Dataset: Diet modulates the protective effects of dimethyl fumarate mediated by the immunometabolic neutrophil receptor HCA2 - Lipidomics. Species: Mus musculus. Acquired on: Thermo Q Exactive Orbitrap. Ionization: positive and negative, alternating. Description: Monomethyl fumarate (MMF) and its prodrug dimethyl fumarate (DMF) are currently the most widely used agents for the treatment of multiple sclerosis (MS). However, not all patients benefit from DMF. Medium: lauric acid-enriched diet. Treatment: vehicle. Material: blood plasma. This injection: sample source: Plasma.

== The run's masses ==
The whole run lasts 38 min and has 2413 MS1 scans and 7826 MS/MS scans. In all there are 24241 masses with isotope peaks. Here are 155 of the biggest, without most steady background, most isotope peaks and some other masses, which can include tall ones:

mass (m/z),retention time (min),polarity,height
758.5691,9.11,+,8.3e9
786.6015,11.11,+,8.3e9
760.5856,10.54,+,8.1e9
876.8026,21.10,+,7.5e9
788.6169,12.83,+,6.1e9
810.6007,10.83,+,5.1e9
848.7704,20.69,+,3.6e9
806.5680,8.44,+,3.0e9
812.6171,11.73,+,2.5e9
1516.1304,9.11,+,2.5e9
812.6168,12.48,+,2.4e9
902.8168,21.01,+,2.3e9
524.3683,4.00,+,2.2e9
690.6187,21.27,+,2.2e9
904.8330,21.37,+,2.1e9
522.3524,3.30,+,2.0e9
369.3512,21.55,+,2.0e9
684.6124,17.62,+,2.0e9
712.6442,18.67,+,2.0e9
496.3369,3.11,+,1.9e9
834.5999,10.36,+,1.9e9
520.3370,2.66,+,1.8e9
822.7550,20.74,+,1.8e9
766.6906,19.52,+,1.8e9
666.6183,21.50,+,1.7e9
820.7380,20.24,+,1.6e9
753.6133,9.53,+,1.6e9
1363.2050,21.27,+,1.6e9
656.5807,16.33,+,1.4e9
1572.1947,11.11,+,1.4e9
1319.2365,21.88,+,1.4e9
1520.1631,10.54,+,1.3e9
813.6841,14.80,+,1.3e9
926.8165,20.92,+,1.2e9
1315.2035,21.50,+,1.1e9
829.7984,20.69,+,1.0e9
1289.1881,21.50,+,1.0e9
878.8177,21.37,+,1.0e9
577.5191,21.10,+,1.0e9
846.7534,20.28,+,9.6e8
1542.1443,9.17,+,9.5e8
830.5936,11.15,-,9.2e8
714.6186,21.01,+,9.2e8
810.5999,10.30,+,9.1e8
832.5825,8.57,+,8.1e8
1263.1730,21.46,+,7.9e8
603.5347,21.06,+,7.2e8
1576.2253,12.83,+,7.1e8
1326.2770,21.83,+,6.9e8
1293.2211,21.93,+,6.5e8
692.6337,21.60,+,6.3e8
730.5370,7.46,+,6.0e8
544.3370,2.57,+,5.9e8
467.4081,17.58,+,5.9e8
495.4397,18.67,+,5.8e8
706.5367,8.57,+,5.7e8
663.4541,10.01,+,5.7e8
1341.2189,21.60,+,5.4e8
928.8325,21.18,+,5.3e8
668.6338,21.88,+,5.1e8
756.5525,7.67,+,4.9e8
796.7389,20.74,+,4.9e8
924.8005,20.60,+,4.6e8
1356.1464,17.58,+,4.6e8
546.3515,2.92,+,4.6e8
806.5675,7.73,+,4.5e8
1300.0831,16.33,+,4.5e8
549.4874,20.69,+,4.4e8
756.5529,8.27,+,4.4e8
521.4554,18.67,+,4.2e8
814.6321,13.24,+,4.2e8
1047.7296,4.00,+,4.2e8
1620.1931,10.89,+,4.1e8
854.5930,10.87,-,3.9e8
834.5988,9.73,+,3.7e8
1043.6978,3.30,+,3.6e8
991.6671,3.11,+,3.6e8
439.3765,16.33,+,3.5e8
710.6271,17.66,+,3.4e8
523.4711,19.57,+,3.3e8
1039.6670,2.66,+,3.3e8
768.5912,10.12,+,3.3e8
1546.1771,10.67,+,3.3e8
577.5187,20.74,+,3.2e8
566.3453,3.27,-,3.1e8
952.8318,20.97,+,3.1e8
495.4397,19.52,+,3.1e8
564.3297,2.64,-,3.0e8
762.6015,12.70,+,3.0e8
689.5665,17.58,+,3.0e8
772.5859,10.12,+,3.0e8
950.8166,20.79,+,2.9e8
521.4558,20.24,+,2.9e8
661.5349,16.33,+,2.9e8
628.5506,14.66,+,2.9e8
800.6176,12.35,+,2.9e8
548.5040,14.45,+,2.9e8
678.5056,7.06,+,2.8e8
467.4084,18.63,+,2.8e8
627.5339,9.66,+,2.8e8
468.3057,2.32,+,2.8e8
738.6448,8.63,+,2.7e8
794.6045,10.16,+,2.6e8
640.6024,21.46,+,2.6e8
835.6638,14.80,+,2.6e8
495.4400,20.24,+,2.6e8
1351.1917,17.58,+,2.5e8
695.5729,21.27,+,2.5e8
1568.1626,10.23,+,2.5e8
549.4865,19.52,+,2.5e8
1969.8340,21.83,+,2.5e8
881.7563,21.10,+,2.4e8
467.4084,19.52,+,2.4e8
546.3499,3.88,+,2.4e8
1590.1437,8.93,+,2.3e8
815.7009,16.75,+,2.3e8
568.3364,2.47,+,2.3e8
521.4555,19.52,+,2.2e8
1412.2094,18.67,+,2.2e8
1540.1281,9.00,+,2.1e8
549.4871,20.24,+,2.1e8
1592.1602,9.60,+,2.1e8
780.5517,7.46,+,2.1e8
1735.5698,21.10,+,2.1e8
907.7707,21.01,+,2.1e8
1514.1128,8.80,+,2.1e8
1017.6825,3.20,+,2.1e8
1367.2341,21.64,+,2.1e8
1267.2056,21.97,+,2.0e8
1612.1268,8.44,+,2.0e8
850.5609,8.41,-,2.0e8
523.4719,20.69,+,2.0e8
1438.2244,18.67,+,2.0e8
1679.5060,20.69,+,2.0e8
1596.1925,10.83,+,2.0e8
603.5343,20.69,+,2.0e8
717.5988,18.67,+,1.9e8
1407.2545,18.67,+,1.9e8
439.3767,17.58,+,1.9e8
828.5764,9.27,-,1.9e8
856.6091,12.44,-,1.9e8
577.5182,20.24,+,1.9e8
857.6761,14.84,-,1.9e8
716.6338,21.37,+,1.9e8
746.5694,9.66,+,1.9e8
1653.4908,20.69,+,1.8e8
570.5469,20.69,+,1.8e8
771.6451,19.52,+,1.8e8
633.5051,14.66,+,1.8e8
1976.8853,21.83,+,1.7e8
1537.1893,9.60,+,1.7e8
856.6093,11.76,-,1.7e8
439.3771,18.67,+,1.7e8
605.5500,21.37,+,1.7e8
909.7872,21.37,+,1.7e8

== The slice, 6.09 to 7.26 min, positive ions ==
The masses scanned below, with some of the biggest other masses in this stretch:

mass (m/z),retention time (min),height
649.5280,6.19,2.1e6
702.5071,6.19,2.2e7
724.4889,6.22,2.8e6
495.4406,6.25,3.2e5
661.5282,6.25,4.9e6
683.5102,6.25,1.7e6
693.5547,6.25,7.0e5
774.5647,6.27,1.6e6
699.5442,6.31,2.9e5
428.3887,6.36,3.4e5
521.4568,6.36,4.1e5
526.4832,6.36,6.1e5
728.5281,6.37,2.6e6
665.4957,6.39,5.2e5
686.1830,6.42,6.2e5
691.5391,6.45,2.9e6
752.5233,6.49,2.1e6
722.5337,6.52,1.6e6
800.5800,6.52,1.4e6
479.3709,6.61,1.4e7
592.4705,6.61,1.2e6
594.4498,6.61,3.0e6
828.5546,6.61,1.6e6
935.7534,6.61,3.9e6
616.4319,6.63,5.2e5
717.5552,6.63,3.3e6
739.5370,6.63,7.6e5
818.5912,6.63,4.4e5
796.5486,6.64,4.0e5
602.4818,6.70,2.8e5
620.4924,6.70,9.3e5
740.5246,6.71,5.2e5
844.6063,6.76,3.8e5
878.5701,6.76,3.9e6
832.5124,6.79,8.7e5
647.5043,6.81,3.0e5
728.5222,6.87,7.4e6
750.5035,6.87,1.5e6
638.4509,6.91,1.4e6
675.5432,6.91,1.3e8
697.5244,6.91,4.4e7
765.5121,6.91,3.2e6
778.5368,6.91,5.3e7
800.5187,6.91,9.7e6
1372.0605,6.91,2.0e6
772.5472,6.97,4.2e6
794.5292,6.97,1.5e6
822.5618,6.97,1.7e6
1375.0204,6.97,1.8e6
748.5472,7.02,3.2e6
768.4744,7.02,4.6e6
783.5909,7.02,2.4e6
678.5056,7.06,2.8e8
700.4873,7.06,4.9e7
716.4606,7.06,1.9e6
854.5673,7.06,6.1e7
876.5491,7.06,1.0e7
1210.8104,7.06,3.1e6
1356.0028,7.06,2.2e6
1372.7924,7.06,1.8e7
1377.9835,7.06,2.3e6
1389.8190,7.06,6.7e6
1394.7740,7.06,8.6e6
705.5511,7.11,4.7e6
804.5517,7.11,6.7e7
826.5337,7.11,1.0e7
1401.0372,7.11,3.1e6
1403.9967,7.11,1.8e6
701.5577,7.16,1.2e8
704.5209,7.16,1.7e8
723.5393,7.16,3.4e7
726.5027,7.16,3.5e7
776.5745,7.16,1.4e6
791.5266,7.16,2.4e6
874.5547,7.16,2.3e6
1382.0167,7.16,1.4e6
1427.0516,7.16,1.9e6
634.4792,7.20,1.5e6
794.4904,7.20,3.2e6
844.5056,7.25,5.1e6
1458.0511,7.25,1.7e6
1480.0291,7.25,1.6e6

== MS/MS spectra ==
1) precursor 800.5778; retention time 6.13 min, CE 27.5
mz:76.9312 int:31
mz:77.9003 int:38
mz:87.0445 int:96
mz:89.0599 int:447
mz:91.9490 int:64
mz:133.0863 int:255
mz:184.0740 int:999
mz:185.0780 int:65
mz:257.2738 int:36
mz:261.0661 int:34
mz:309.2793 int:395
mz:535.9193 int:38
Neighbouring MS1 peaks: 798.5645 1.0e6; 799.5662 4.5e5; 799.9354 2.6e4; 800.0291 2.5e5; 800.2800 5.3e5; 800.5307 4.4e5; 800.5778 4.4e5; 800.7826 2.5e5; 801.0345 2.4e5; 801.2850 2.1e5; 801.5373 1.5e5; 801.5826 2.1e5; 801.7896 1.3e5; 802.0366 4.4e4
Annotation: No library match. No formula scored well. By mass alone: 89.0599 C4H9O2+, 87.0445 C4H7O2+. The spectrum may be mixed.

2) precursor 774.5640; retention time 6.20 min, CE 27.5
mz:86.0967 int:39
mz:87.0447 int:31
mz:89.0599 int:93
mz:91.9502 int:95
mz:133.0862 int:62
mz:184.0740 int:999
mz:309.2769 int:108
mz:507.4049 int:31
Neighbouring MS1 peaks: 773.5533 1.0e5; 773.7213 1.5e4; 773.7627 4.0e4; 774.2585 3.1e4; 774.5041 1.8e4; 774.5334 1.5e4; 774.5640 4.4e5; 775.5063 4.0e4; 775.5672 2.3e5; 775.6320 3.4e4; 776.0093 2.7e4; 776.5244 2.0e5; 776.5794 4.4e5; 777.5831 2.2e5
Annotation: Ion formula probably C42H81NO9P+. Class: Glycerophospholipids.
Annotated peaks:
  184.0740: C5H15NO4P+

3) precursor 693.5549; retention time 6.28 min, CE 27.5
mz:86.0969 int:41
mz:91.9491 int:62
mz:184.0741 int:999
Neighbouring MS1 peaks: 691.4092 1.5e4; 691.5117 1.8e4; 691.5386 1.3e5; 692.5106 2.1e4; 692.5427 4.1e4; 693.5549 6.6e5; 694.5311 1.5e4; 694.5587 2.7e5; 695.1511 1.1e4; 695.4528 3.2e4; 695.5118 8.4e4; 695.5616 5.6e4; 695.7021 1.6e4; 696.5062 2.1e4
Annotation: Likely the lipid SM 32:0;O3 (C37H77N2O7P, [M+H]+).
Annotated peaks:
  184.0741: C5H15NO4P+
  86.0969: C5H12N+

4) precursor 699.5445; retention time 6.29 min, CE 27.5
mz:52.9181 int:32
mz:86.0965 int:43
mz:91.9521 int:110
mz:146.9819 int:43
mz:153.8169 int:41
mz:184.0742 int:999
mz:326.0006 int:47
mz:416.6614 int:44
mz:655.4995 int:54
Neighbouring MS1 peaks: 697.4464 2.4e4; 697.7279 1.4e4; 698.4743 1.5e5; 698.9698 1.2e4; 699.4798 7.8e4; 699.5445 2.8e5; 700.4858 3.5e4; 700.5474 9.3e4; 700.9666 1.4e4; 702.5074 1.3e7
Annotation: Likely formula C39H75N2O6P ([M+H]+, ion C39H76N2O6P+). Class: Sphingolipids.
Annotated peaks:
  184.0742: C5H15NO4P+
  86.0965: C5H12N+

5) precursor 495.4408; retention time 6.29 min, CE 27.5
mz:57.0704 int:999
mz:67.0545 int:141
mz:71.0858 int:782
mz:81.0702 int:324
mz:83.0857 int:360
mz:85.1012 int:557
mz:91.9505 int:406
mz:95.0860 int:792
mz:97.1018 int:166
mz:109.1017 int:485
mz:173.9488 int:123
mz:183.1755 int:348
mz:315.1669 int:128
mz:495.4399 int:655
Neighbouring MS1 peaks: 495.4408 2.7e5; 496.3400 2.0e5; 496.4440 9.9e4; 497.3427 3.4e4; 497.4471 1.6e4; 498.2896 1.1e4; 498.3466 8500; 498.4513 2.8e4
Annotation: Ion formula probably C31H59O4+.
Annotated peaks:
  495.4399: C31H59O4+ precursor
  183.1755: C12H23O+
  109.1017: C8H13+
  97.1018: C7H13+
  95.0860: C7H11+
  85.1012: C6H13+
  83.0857: C6H11+
  81.0702: C6H9+
  71.0858: C5H11+
  67.0545: C5H7+
  57.0704: C4H9+

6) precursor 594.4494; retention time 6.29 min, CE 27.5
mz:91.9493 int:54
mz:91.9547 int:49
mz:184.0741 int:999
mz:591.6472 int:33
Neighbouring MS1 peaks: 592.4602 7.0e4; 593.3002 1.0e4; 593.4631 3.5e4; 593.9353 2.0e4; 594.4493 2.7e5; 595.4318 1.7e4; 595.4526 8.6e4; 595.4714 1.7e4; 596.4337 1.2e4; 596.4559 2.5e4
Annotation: Likely the lipid PC O-23:0 (C31H64NO7P, [M+H]+).
Annotated peaks:
  184.0741: C5H15NO4P+

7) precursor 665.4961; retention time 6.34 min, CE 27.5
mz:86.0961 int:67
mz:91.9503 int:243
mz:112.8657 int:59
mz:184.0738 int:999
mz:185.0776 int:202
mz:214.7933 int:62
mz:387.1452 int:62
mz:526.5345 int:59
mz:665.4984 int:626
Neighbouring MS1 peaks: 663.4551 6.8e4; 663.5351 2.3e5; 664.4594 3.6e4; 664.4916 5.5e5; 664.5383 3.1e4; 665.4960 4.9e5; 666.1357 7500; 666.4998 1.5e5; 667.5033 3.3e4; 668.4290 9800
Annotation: Likely the lipid PC 27:0 (C35H70NO8P, [M+H]+). What was isolated is the M+1 isotope of that ion.

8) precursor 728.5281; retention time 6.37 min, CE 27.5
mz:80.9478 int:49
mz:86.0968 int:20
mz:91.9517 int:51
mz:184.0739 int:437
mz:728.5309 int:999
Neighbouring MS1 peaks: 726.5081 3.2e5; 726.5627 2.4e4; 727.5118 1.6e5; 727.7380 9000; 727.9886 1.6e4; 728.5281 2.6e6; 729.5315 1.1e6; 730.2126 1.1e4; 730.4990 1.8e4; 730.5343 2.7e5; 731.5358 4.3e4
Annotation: Likely the lipid PC 32:3 (C40H74NO8P, [M+H]+). A better scan would help confirm this.
Annotated peaks:
  728.5309: C40H75NO8P+ precursor
  184.0739: C5H15NO4P+
  86.0968: C5H12N+

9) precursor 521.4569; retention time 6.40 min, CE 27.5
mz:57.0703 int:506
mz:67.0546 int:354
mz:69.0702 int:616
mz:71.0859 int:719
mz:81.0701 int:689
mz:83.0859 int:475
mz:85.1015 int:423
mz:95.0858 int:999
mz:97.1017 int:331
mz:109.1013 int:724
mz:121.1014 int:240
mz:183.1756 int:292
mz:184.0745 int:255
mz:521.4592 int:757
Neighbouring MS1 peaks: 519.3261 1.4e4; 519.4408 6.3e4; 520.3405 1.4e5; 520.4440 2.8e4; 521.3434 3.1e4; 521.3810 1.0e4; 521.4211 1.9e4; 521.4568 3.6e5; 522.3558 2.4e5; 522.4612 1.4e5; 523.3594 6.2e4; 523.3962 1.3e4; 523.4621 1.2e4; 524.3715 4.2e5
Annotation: Likely formula C33H62O5 ([M+H-H2O]+, ion C33H61O4+). Class: Glycerolipids.
Annotated peaks:
  521.4592: C33H61O4+ precursor
  183.1756: C12H23O+
  121.1014: C9H13+
  109.1013: C8H13+
  97.1017: C7H13+
  95.0858: C7H11+
  85.1015: C6H13+
  83.0859: C6H11+
  81.0701: C6H9+
  71.0859: C5H11+
  69.0702: C5H9+
  67.0546: C5H7+
  57.0703: C4H9+

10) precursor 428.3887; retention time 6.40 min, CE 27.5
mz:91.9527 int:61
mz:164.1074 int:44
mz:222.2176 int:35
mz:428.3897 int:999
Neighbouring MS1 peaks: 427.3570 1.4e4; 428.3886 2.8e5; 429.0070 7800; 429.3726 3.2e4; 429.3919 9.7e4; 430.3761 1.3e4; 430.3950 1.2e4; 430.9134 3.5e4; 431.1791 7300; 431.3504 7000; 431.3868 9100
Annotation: Ion formula probably C29H50NO+. Another ion of the same compound would help confirm this.

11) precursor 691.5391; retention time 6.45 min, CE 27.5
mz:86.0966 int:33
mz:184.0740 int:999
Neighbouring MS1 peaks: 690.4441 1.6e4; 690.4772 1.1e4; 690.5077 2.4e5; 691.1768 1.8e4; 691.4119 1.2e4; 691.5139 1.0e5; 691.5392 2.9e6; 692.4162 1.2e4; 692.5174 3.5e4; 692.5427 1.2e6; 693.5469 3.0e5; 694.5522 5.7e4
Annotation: Likely the lipid SM 32:1;O3 (C37H75N2O7P, [M+H]+). A better scan would help confirm this.
Annotated peaks:
  184.0740: C5H15NO4P+

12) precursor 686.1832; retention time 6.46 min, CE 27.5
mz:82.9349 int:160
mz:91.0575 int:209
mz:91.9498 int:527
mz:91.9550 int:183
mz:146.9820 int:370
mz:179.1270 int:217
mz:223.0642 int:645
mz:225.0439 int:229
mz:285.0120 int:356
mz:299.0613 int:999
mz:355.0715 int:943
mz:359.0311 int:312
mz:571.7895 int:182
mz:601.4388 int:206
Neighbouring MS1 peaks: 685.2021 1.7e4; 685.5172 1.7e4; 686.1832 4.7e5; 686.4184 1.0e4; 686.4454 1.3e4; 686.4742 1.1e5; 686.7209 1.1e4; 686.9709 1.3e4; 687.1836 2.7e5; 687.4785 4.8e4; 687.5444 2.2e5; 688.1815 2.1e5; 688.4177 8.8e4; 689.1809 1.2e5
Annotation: Likely siloxane background ion.

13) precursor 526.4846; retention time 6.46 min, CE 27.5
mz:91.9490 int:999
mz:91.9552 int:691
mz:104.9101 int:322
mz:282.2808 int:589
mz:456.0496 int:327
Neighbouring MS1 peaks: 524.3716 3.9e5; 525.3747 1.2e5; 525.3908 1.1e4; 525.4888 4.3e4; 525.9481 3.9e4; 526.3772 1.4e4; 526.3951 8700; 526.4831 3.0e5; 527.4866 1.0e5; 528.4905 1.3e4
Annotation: Composition C32H64NO4+; not identified further. A better scan would help confirm this. Much of the strong signal is not assigned to this ion.

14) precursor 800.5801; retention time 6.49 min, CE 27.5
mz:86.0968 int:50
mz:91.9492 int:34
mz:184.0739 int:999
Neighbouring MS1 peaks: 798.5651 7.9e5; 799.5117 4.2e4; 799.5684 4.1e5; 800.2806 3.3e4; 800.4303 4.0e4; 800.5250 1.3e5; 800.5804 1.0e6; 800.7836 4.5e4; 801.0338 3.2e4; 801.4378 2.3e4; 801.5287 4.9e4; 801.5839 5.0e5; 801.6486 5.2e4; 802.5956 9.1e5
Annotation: Likely the lipid PC 36:3;O (C44H82NO9P, [M+H]+).
Annotated peaks:
  184.0739: C5H15NO4P+
  86.0968: C5H12N+

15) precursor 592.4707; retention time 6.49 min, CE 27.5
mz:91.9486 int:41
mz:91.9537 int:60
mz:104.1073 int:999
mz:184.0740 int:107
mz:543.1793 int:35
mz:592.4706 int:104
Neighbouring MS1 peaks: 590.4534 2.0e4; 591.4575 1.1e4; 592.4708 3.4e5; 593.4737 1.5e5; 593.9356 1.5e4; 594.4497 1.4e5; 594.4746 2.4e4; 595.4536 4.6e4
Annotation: Likely the lipid LPC O-24:1 (C32H66NO6P, [M+H]+).
Annotated peaks:
  592.4706: C32H67NO6P+ precursor
  184.0740: C5H15NO4P+
  104.1073: C5H14NO+

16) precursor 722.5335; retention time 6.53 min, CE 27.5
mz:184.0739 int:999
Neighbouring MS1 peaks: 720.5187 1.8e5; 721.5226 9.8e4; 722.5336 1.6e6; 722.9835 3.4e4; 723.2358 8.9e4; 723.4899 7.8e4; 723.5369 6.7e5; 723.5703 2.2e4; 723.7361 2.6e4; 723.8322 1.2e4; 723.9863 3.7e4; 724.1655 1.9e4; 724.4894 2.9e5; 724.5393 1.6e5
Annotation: Tentatively the lipid PC 30:0;O (C38H76NO9P, [M+H]+).
Annotated peaks:
  184.0739: C5H15NO4P+

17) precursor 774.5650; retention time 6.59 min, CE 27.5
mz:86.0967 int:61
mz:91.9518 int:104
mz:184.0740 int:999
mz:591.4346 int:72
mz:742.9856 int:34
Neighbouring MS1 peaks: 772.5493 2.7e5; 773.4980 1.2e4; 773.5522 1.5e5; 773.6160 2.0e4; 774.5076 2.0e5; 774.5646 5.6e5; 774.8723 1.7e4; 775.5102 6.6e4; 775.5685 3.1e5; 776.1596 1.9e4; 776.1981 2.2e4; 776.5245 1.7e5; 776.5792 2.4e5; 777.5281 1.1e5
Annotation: Likely formula C42H80NO9P ([M+H]+, ion C42H81NO9P+). Class: Glycerophospholipids.
Annotated peaks:
  184.0740: C5H15NO4P+
  86.0967: C5H12N+

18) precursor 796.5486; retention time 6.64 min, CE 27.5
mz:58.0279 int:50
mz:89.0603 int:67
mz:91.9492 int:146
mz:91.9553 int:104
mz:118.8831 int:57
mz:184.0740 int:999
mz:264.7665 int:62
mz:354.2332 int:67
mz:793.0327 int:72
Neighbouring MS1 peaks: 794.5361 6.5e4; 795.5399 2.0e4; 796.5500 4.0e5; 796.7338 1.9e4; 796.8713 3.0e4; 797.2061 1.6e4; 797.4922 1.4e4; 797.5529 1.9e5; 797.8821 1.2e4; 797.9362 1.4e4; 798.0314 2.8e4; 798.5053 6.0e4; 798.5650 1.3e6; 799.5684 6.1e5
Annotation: Ion formula probably C42H80NNaO9P+. Another ion of the same compound would help confirm this.
Annotated peaks:
  58.0279: C2H4NO+

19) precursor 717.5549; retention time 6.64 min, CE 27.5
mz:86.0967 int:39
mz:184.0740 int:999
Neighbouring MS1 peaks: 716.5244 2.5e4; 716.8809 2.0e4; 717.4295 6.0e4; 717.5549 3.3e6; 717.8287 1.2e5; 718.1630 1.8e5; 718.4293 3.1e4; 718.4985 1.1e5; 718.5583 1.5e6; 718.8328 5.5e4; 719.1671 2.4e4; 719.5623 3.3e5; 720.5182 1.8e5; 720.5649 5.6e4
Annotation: Likely formula C39H77N2O7P ([M+H]+, ion C39H78N2O7P+).
Annotated peaks:
  184.0740: C5H15NO4P+

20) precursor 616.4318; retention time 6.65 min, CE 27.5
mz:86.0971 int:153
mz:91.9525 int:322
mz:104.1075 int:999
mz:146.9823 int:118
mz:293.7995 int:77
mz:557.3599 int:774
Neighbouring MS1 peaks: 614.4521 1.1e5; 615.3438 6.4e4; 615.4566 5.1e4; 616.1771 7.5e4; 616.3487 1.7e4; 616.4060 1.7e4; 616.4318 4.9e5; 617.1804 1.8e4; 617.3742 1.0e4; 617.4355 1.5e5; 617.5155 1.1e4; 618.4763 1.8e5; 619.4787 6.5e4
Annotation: This mass peaks at the same time as that of scan 6, and together they fit one molecule, C31H64NO7P, as [M+H]+ there and [M+Na]+ here. So this ion is probably C31H64NNaO7P+.
Annotated peaks:
  557.3599: C28H55NaO7P+
  146.9823: C2H5NaO4P+
  104.1075: C5H14NO+
  86.0971: C5H12N+

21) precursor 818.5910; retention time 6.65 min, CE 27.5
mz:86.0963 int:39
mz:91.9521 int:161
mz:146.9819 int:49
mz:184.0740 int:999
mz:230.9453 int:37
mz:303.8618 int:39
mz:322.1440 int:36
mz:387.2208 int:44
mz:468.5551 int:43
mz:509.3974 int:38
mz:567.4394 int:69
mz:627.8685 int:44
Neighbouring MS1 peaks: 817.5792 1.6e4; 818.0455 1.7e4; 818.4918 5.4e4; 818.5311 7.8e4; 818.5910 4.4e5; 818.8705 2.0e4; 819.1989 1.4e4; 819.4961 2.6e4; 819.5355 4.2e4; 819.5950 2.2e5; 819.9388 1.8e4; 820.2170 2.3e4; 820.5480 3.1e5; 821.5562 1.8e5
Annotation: Likely the lipid PC 36:2;O2 (C44H84NO10P, [M+H]+).
Annotated peaks:
  567.4394: C30H64O7P+
  184.0740: C5H15NO4P+

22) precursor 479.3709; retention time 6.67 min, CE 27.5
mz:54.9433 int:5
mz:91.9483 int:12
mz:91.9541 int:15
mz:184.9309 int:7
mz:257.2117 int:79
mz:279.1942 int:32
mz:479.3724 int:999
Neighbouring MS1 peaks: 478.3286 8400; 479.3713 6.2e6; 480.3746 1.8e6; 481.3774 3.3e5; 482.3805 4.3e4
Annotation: Ion formula probably C27H52NaO5+.
Annotated peaks:
  479.3724: C27H52NaO5+ precursor
  279.1942: C15H28NaO3+
  257.2117: C15H29O3+

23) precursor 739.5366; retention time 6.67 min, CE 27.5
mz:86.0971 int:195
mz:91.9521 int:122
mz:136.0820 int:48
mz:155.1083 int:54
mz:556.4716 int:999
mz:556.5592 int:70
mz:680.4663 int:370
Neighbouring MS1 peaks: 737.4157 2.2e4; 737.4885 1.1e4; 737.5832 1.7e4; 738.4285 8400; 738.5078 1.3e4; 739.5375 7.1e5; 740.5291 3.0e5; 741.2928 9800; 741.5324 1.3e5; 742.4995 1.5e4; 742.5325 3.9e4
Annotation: Elutes with scan 19, and the two masses fit one molecule, C39H77N2O7P, as [M+H]+ there and [M+Na]+ here. Likely the lipid SM 34:2;O3 (C39H77N2O7P, [M+Na]+).
Annotated peaks:
  680.4663: C36H68NNaO7P+
  155.1083: C9H15O2+
  86.0971: C5H12N+

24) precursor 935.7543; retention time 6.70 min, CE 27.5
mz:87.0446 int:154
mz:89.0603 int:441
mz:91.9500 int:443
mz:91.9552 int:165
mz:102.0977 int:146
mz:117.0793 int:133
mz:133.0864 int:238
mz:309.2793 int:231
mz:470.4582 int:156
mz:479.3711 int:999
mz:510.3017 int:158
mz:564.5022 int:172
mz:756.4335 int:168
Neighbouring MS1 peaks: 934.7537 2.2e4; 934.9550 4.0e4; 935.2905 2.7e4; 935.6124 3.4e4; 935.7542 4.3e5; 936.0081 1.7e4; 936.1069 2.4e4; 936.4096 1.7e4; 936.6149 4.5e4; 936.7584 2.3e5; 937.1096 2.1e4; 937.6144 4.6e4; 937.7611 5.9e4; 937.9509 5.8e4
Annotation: Ion formula probably C54H104NaO10+.
Annotated peaks:
  87.0446: C4H7O2+

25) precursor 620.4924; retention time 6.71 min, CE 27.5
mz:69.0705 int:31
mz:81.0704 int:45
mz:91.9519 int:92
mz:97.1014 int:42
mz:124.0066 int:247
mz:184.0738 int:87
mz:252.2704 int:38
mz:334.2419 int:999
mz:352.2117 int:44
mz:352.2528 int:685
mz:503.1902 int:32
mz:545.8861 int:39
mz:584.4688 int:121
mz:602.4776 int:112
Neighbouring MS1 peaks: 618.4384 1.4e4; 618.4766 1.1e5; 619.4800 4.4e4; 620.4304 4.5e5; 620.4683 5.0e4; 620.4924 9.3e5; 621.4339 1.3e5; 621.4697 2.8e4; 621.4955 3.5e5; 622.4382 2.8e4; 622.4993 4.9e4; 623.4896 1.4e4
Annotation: [M+H]+ of C34H69NO6S; a weak lead is Sulfobacin A, CC(C)CCCCCCCCCCCC(O)CC(=O)NC(CS(=O)(=O)O)C(O)CCCCCCCCCCCC(C)C or something close to it. Class: Fatty Acyls.
Annotated peaks:
  584.4688: C34H66NO4S+
  352.2528: C17H38NO4S+
  334.2419: C17H36NO3S+
  124.0066: C2H6NO3S+
  97.1014: C7H13+
  81.0704: C6H9+

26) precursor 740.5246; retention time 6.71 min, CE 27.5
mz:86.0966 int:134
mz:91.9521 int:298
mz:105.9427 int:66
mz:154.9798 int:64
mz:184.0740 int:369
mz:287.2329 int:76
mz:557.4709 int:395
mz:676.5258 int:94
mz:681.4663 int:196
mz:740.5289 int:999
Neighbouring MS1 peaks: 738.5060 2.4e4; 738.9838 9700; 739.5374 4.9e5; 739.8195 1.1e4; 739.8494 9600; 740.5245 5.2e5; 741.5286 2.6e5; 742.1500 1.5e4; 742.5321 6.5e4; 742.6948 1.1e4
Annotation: Ion formula probably C41H75NO8P+. A better scan would help confirm this.
Annotated peaks:
  740.5289: C41H75NO8P+ precursor
  184.0740: C5H15NO4P+
  86.0966: C5H12N+

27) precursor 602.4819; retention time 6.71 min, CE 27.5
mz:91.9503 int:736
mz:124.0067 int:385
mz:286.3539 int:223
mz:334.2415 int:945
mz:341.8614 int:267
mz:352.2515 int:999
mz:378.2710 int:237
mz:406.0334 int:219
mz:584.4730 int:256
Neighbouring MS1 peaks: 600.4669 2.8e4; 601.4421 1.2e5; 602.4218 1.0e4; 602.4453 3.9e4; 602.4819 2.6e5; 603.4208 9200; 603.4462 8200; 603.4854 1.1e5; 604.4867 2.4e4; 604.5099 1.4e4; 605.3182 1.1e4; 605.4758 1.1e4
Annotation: Elutes with scan 25, and the two masses fit one molecule, C34H69NO6S, as [M+H]+ there and [M+H-H2O]+ here. That would make the ion C34H68NO5S+.
Annotated peaks:
  584.4730: C34H66NO4S+
  378.2710: C19H40NO4S+
  352.2515: C17H38NO4S+
  334.2415: C17H36NO3S+
  124.0067: C2H6NO3S+

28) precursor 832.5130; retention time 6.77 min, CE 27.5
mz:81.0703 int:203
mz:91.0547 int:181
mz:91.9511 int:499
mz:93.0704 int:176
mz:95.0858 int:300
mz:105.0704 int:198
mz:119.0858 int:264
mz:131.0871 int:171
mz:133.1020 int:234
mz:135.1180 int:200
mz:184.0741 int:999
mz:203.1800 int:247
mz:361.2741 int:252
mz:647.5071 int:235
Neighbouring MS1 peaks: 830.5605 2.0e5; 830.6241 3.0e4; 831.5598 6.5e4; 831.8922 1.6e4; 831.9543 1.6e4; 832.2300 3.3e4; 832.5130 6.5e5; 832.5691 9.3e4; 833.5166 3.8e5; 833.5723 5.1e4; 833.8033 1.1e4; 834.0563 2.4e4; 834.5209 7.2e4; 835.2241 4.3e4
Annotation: Tentatively the lipid PS 40:8 (C46H74NO10P, [M+H]+).
Annotated peaks:
  361.2741: C23H37O3+
  203.1800: C15H23+
  184.0741: C5H15NO4P+
  135.1180: C10H15+
  133.1020: C10H13+
  131.0871: C10H11+
  119.0858: C9H11+
  105.0704: C8H9+
  95.0858: C7H11+
  93.0704: C7H9+
  91.0547: C7H7+
  81.0703: C6H9+

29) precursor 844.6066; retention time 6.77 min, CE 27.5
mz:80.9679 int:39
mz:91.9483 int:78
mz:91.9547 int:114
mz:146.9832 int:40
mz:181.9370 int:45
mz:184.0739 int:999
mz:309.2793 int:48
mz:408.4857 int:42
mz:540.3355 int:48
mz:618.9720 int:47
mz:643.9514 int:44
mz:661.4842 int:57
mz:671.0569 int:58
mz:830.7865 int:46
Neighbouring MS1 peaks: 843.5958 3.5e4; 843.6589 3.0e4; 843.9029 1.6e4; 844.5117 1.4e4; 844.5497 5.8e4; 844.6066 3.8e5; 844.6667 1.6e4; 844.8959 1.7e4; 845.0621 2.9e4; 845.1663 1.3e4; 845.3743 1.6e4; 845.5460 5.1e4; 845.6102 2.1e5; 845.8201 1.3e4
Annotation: Tentatively the lipid PC 38:3;O2 (C46H86NO10P, [M+H]+).
Annotated peaks:
  661.4842: C36H70O8P+
  540.3355: C25H51NO9P+
  309.2793: C20H37O2+
  184.0739: C5H15NO4P+

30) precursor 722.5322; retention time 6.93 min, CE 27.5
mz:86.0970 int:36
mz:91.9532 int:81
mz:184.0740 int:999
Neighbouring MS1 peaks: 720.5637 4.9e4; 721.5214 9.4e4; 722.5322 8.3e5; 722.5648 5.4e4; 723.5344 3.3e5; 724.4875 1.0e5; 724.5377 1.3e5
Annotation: Tentatively the lipid PC 30:0;O (C38H76NO9P, [M+H]+).
Annotated peaks:
  184.0740: C5H15NO4P+

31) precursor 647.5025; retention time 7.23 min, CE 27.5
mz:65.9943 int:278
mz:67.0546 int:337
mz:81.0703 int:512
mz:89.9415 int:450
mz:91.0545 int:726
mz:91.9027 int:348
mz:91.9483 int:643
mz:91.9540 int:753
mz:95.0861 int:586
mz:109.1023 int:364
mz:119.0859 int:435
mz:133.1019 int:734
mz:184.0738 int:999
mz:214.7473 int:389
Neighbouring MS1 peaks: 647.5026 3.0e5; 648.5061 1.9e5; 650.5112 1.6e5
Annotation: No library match. No formula scored well. By mass alone: 133.1019 C10H13+, 119.0859 C9H11+, 109.1023 C8H13+, 95.0861 C7H11+, 91.0545 C7H7+, 81.0703 C6H9+, 67.0546 C5H7+.

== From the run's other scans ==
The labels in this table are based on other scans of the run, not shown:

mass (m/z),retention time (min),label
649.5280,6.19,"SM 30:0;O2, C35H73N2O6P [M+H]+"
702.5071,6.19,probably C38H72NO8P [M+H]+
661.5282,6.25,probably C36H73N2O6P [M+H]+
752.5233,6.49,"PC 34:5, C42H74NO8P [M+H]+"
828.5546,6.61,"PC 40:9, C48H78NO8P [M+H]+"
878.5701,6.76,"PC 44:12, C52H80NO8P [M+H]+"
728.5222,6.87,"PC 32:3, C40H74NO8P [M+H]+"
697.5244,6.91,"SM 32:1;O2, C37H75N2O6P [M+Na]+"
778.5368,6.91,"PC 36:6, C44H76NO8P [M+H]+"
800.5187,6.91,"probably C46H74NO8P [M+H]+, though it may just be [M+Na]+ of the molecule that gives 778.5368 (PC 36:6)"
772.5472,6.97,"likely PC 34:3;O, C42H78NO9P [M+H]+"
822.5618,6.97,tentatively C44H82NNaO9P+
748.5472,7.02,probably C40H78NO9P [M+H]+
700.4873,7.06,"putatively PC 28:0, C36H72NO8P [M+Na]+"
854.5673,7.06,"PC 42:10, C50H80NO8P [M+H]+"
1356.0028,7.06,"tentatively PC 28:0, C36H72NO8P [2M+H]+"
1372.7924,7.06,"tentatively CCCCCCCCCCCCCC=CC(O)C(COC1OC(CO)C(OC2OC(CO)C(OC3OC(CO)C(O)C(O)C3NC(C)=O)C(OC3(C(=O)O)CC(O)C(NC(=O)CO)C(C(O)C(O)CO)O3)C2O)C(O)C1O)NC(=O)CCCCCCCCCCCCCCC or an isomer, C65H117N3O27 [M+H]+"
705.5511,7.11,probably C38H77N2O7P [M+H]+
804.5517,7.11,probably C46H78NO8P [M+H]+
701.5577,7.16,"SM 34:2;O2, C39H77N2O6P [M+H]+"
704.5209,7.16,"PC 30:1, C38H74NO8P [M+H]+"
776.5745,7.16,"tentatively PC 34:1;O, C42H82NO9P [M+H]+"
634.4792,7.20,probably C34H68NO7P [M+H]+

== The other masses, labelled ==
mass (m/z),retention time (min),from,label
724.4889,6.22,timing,probably [M+Na]+ of the molecule that gives 702.5071 (C38H72NO8P)
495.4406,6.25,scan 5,tentatively C31H59O4+
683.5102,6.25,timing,probably [M+Na]+ of the molecule that gives 661.5282 (C36H73N2O6P)
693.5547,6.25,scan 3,"likely SM 32:0;O3, C37H77N2O7P [M+H]+"
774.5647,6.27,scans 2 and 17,probably C42H80NO9P [M+H]+
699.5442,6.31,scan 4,probably C39H75N2O6P [M+H]+
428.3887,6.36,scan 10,tentatively C29H50NO+
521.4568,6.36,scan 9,probably C33H62O5 [M+H-H2O]+
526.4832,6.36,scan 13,probably C32H64NO4+ (the spectrum may be mixed)
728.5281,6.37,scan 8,"likely PC 32:3, C40H74NO8P [M+H]+"
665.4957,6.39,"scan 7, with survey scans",probably an isotope peak of 664.4917
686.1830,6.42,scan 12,probably a siloxane background ion
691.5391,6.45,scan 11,"likely SM 32:1;O3, C37H75N2O7P [M+H]+"
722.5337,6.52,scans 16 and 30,"tentatively PC 30:0;O, C38H76NO9P [M+H]+"
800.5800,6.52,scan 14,"likely PC 36:3;O, C44H82NO9P [M+H]+"
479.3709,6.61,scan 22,tentatively C27H52NaO5+
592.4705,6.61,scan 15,"likely LPC O-24:1, C32H66NO6P [M+H]+"
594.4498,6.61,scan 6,"likely PC O-23:0, C31H64NO7P [M+H]+"
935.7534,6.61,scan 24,tentatively C54H104NaO10+
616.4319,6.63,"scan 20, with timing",probably [M+Na]+ of the molecule that gives 594.4498 (likely PC O-23:0)
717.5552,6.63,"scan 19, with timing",probably [M+H]+ of the molecule that gives 739.5370 (likely SM 34:2;O3)
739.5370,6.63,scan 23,"likely SM 34:2;O3, C39H77N2O7P [M+Na]+"
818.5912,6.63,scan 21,"likely PC 36:2;O2, C44H84NO10P [M+H]+"
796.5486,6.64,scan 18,tentatively C42H80NNaO9P+
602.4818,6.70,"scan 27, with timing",probably [M+H-H2O]+ of the molecule that gives 620.4924 (tentatively Sulfobacin A or an isomer)
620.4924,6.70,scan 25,"tentatively Sulfobacin A or an isomer, C34H69NO6S [M+H]+"
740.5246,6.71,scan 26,tentatively C41H75NO8P+
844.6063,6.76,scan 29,"tentatively PC 38:3;O2, C46H86NO10P [M+H]+"
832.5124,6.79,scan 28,"tentatively PS 40:8, C46H74NO10P [M+H]+"
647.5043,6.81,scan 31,unlabelled
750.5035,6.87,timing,probably [M+Na]+ of the molecule that gives 728.5222 (PC 32:3)
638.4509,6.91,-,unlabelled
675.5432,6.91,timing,probably [M+H]+ of the molecule that gives 697.5244 (SM 32:1;O2)
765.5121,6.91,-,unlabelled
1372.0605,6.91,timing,probably [2M+Na]+ of the molecule that gives 697.5244 (SM 32:1;O2)
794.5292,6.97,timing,probably [M+Na]+ of the molecule that gives 772.5472 (likely PC 34:3;O)
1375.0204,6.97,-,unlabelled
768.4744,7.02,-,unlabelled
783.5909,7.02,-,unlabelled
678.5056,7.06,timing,probably [M+H]+ of the molecule that gives 700.4873 (putatively PC 28:0)
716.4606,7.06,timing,probably [M+K]+ of the molecule that gives 700.4873 (putatively PC 28:0)
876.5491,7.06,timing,probably [M+Na]+ of the molecule that gives 854.5673 (PC 42:10)
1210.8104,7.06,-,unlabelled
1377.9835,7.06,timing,probably [2M+Na]+ of the molecule that gives 700.4873 (putatively PC 28:0)
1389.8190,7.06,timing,probably [M+NH4]+ of the molecule that gives 1372.7924 (C65H117N3O27)
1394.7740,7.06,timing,probably [M+Na]+ of the molecule that gives 1372.7924 (C65H117N3O27)
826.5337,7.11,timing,probably [M+Na]+ of the molecule that gives 804.5517 (C46H78NO8P)
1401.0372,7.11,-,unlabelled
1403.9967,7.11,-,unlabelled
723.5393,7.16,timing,probably [M+Na]+ of the molecule that gives 701.5577 (SM 34:2;O2)
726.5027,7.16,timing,probably [M+Na]+ of the molecule that gives 704.5209 (PC 30:1)
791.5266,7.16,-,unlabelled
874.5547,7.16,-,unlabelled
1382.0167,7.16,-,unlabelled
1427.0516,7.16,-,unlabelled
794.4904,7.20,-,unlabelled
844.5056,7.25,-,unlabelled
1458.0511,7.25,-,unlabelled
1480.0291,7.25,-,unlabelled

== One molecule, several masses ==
- At 6.19 min, 2 masses probably come from one molecule, C38H72NO8P: 702.5071 [M+H]+ and 724.4889 [M+Na]+.
- At 6.25 min, 2 masses probably come from one molecule, C36H73N2O6P: 661.5282 [M+H]+ and 683.5102 [M+Na]+.
- At 6.61 min, 2 masses probably come from one molecule, likely PC O-23:0 (C31H64NO7P): 594.4498 [M+H]+ and 616.4319 [M+Na]+.
- At 6.63 min, 2 masses probably come from one molecule, likely SM 34:2;O3 (C39H77N2O7P): 739.5370 [M+Na]+ and 717.5552 [M+H]+.
- At 6.70 min, 2 masses probably come from one molecule, tentatively Sulfobacin A or an isomer (C34H69NO6S): 620.4924 [M+H]+ and 602.4818 [M+H-H2O]+.
- At 6.87 min, 2 masses probably come from one molecule, PC 32:3 (C40H74NO8P): 728.5222 [M+H]+ and 750.5035 [M+Na]+.
- At 6.91 min, 3 masses probably come from one molecule, SM 32:1;O2 (C37H75N2O6P): 697.5244 [M+Na]+, 675.5432 [M+H]+ and 1372.0605 [2M+Na]+.
- At 6.97 min, 2 masses probably come from one molecule, likely PC 34:3;O (C42H78NO9P): 772.5472 [M+H]+ and 794.5292 [M+Na]+.
- At 7.06 min, 2 masses probably come from one molecule, PC 42:10 (C50H80NO8P): 854.5673 [M+H]+ and 876.5491 [M+Na]+.
- At 7.06 min, 4 masses probably come from one molecule, putatively PC 28:0 (C36H72NO8P): 700.4873 [M+Na]+, 678.5056 [M+H]+, 716.4606 [M+K]+ and 1377.9835 [2M+Na]+.
- At 7.06 min, 3 masses probably come from one molecule, tentatively CCCCCCCCCCCCCC=CC(O)C(COC1OC(CO)C(OC2OC(CO)C(OC3OC(CO)C(O)C(O)C3NC(C)=O)C(OC3(C(=O)O)CC(O)C(NC(=O)CO)C(C(O)C(O)CO)O3)C2O)C(O)C1O)NC(=O)CCCCCCCCCCCCCCC or an isomer (C65H117N3O27): 1372.7924 [M+H]+, 1394.7740 [M+Na]+ and 1389.8190 [M+NH4]+.
- At 7.11 min, 2 masses probably come from one molecule, C46H78NO8P: 804.5517 [M+H]+ and 826.5337 [M+Na]+.
- At 7.16 min, 2 masses probably come from one molecule, PC 30:1 (C38H74NO8P): 704.5209 [M+H]+ and 726.5027 [M+Na]+.
- At 7.16 min, 2 masses probably come from one molecule, SM 34:2;O2 (C39H77N2O6P): 701.5577 [M+H]+ and 723.5393 [M+Na]+.